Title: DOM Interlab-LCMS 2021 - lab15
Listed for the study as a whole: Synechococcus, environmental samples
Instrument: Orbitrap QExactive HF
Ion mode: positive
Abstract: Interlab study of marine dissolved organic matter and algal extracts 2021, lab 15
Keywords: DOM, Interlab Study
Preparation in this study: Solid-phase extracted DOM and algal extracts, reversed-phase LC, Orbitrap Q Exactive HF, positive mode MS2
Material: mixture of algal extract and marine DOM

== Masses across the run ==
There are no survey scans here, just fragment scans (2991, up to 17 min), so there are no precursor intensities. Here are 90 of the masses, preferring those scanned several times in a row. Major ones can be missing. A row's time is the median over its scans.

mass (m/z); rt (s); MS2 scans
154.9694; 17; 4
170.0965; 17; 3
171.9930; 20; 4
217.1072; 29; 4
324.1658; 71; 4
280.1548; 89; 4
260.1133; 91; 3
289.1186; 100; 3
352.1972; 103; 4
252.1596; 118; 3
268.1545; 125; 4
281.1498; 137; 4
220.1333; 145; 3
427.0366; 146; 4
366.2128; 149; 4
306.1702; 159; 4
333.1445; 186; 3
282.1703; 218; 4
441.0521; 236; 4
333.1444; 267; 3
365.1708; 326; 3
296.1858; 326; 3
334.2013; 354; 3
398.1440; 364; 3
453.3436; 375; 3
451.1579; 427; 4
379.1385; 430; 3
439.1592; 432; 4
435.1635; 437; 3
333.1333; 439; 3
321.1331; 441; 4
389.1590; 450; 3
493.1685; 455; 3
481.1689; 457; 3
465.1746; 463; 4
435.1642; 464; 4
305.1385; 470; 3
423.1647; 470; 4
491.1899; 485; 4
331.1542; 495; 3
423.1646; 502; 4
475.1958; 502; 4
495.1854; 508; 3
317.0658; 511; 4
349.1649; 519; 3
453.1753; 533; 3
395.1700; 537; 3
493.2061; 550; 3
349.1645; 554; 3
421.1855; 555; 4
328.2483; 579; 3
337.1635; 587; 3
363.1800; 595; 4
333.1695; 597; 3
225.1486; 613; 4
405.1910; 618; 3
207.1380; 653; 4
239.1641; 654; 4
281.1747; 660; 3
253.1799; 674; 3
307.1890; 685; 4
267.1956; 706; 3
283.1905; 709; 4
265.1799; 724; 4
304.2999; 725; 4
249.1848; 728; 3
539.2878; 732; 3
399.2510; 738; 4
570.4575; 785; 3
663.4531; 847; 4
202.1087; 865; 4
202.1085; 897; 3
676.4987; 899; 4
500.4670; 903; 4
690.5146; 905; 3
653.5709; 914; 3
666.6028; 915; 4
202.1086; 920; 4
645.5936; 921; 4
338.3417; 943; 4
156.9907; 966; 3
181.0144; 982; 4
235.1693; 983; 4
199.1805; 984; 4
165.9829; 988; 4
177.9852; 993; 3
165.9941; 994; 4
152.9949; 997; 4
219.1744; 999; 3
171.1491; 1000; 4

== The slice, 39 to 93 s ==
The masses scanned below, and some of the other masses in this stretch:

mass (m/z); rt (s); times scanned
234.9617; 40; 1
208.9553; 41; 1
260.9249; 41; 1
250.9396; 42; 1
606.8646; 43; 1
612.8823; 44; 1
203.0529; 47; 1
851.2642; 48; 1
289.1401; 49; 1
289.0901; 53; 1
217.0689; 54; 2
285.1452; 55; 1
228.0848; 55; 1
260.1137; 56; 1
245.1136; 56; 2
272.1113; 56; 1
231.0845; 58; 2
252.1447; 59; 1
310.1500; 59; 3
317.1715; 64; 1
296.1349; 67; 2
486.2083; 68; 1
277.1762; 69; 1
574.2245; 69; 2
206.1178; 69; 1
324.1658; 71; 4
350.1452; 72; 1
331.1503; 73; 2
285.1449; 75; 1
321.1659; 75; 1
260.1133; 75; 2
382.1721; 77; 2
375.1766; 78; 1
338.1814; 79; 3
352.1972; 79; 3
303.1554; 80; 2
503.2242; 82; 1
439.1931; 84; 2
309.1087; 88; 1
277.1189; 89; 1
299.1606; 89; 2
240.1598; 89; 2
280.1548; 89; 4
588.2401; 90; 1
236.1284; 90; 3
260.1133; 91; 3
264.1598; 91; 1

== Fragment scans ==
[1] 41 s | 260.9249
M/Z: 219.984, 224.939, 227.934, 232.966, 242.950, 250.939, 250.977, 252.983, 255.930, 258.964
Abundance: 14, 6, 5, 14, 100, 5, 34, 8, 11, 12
Reads as inorganic or metal-containing ion.

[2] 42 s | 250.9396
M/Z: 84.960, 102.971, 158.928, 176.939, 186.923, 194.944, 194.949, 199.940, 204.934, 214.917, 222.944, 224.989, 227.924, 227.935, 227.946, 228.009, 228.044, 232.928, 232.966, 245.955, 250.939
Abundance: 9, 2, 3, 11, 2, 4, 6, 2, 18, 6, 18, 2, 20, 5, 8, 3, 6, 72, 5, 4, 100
Reads as inorganic or metal-containing ion.

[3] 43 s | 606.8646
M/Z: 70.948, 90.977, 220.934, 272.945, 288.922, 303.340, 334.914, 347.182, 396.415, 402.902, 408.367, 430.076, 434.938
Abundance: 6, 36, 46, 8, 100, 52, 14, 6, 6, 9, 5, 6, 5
Reads as inorganic or metal-containing ion.

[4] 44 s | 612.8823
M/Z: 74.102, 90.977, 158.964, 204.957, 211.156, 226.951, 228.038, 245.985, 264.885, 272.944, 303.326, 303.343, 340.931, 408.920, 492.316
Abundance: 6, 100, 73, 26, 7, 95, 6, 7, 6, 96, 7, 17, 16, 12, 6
Reads as inorganic or metal-containing ion.

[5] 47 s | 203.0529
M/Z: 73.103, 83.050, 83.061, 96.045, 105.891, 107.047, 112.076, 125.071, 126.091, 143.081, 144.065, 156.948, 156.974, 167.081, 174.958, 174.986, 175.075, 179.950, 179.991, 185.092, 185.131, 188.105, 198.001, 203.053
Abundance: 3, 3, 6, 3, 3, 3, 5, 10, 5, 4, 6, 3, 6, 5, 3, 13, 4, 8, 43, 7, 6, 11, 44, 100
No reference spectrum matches. No confident formula. Small ions: 96.045 C5H6NO+, 83.061 C4H7N2+.

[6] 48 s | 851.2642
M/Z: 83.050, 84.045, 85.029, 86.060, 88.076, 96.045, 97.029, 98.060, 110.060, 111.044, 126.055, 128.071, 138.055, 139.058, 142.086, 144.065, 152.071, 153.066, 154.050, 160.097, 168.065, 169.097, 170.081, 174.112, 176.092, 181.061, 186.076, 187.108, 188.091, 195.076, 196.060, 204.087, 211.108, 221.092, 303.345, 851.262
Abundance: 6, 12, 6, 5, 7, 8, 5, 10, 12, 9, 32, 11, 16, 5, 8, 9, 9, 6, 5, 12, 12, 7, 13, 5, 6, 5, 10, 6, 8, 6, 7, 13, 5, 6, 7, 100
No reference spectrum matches. No confident formula. Small ions: 128.071 C6H10NO2+, 126.055 C6H8NO2+, 110.060 C6H8NO+, 98.060 C5H8NO+, 84.045 C4H6NO+. Often a marker: 84.045 (glutamate or glutamine fragment); isomers are possible.

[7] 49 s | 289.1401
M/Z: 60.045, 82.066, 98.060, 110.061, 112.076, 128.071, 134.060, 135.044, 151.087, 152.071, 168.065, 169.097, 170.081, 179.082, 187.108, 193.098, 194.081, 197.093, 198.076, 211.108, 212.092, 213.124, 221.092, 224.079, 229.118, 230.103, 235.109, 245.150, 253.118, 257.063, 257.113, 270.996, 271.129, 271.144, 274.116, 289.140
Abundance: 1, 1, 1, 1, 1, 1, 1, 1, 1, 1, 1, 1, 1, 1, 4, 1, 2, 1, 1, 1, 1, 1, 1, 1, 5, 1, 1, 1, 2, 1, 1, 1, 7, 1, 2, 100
Fragments: 271.129 C12H19N2O5+, 229.118 C10H17N2O4+, 194.081 C10H12NO3+, 187.108 C8H15N2O3+. Likely formula C12H20N2O6 ([M+H]+, ion C12H21N2O6+).

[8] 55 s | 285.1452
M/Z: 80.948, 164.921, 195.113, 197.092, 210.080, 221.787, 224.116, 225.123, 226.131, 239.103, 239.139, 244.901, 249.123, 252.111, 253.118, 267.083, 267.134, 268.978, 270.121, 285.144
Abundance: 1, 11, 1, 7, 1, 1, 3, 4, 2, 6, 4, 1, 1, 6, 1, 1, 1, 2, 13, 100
Assigned product ions: 267.134 C13H19N2O4+, 239.103 C11H15N2O4+, 225.123 C11H17N2O3+, 197.092 C9H13N2O3+. [M+H]+ of C13H20N2O5, probably Palythene, CC=CNC1=C(OC)C(=NCC(=O)O)CC(O)(CO)C1.
Ranked candidates for C13H20N2O5 [M+H]+:
  Palythene, CC=CNC1=C(OC)C(=NCC(=O)O)CC(O)(CO)C1 (74%)
  other (26%)

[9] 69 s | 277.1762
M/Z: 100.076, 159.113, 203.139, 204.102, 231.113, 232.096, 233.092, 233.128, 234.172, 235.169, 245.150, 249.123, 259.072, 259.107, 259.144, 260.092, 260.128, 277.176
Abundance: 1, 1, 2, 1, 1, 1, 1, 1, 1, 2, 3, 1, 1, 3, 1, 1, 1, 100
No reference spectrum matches. No confident formula. Precursor loses HNCO to 234.172. Small ions: 100.076 C5H10NO+.

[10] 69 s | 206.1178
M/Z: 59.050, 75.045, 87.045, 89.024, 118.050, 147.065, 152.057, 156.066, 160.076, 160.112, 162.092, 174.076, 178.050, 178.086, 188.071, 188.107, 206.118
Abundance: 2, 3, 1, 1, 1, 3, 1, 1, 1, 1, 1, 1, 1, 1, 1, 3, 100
Peaks explained: 188.107 C12H14NO+, 75.045 C3H7O2+, 59.050 C3H7O+. Ion formula probably C12H16NO2+.

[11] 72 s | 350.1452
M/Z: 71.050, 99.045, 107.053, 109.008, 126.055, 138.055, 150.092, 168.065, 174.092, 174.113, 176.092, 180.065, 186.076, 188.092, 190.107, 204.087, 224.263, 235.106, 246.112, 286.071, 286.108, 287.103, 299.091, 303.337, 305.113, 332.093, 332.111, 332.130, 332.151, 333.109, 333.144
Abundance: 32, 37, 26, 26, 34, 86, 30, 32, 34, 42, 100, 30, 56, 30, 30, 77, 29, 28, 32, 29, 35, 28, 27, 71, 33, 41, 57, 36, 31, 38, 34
Ion formula probably C14H24NO9+.
Ranked candidates for C14H25NO10 [M+H-H2O]+:
  CC(=O)NC1C(O)OC(CO)C(O)C1OC1OC(C)C(O)C(O)C1O (10%)
  other (90%)

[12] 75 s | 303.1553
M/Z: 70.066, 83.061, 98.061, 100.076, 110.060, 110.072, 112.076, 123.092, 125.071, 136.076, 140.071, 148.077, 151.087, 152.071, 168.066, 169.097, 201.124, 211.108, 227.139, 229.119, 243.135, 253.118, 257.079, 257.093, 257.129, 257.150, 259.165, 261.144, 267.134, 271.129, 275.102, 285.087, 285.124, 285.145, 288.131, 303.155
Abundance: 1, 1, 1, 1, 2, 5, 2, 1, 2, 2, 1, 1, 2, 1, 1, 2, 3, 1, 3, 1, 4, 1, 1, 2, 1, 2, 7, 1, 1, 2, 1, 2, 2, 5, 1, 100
Peaks explained: 285.145 C13H21N2O5+, 259.165 C12H23N2O4+, 243.135 C11H19N2O4+, 201.124 C9H17N2O3+. Likely formula C13H22N2O6 ([M+H]+, ion C13H23N2O6+).

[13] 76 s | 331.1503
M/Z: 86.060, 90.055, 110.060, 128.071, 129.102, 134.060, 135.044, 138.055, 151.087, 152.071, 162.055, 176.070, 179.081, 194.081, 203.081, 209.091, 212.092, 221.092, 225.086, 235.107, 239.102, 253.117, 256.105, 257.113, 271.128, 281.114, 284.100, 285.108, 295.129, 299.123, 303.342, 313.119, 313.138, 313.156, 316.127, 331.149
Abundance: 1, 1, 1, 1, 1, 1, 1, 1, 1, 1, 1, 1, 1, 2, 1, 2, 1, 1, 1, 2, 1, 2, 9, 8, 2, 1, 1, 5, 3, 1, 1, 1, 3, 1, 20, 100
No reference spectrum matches. Formula candidates: C14H23N2O7+ 0.82. Top candidate: [M+H]+ of C14H22N2O7. Precursor loses 2 H2O to 295.129. Small ions: 110.060 C6H8NO+.

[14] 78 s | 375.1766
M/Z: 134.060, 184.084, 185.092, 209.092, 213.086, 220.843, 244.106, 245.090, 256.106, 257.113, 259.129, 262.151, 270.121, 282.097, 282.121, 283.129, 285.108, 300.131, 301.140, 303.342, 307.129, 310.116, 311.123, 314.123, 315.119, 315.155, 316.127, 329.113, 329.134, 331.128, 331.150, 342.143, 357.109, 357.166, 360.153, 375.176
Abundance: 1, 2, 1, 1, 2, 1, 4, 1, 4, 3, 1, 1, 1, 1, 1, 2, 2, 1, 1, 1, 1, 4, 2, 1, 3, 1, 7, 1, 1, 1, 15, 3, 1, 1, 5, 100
Peaks explained: 331.150 C14H23N2O7+, 315.119 C13H19N2O7+, 285.108 C12H17N2O6+. Likely formula C16H26N2O8 ([M+H]+, ion C16H27N2O8+).

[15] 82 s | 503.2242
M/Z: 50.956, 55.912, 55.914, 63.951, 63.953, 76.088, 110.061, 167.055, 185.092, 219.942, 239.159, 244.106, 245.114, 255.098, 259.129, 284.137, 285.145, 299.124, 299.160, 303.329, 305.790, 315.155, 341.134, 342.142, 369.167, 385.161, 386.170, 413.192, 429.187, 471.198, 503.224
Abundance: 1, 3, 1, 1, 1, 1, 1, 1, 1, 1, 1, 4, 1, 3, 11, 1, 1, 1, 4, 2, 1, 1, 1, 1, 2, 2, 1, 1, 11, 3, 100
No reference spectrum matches. Formula candidates: C22H35N2O11+ 0.17. Small ions: 110.061 C6H8NO+.

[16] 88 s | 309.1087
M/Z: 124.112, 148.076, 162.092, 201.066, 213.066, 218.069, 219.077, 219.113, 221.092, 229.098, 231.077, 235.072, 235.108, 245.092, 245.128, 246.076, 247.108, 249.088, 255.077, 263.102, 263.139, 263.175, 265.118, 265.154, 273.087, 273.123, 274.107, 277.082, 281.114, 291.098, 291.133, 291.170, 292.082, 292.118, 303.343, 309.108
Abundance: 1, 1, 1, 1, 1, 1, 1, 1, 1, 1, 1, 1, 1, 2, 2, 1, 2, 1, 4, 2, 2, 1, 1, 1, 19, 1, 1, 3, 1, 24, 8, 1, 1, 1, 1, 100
Assigned ions: 291.098 C14H15N2O5+, 277.082 C13H13N2O5+, 273.087 C14H13N2O4+, 255.077 C14H11N2O3+. Likely formula C14H16N2O6 ([M+H]+, ion C14H17N2O6+).

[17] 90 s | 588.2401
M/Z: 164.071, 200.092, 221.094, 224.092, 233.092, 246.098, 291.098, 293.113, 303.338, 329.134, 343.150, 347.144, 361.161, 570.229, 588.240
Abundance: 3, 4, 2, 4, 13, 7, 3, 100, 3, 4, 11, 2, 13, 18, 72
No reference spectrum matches. Formula candidates: C25H38N3O13+ 0.30.

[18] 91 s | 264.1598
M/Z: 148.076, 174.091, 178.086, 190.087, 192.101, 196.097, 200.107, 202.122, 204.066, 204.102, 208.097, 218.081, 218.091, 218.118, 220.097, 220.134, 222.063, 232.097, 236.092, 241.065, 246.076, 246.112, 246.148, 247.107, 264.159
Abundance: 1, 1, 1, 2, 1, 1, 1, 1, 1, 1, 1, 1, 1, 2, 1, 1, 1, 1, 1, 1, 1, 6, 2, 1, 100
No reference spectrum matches. No confident formula. Precursor loses C2H6O to 218.118, C5H8 to 196.097.

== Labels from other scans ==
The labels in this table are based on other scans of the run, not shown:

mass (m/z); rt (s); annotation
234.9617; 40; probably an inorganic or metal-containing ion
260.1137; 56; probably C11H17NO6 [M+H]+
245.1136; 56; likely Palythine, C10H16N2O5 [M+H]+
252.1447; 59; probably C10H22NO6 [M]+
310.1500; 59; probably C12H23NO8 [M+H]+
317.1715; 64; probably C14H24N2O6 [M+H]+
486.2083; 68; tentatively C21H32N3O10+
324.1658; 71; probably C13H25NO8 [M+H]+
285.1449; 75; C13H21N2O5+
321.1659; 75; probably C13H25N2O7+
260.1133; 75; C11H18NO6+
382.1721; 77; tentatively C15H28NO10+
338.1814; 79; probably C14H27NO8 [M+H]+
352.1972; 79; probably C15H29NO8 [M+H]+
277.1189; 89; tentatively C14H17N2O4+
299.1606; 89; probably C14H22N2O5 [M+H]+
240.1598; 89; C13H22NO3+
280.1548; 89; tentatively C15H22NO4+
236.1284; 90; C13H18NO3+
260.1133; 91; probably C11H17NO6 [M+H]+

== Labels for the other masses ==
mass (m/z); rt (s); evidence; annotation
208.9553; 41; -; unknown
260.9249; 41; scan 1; probably an inorganic or metal-containing ion
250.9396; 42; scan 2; probably an inorganic or metal-containing ion
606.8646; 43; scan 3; probably an inorganic or metal-containing ion
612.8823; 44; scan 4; probably an inorganic or metal-containing ion
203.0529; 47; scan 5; unknown
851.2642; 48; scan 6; unknown
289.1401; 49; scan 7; probably C12H20N2O6 [M+H]+
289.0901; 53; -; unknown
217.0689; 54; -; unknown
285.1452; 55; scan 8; likely Palythene, C13H20N2O5 [M+H]+
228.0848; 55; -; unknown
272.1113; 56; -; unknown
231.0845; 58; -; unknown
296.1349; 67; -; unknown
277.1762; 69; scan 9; unknown
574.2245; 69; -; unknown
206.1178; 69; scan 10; tentatively C12H16NO2+
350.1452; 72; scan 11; tentatively C14H24NO9+
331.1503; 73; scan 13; unknown
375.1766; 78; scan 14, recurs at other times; probably C16H26N2O8 [M+H]+ (perhaps background, or a peak's tail)
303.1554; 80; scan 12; probably C13H22N2O6 [M+H]+
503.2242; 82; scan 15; unknown
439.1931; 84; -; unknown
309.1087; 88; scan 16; probably C14H16N2O6 [M+H]+
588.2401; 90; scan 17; unknown
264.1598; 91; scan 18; unknown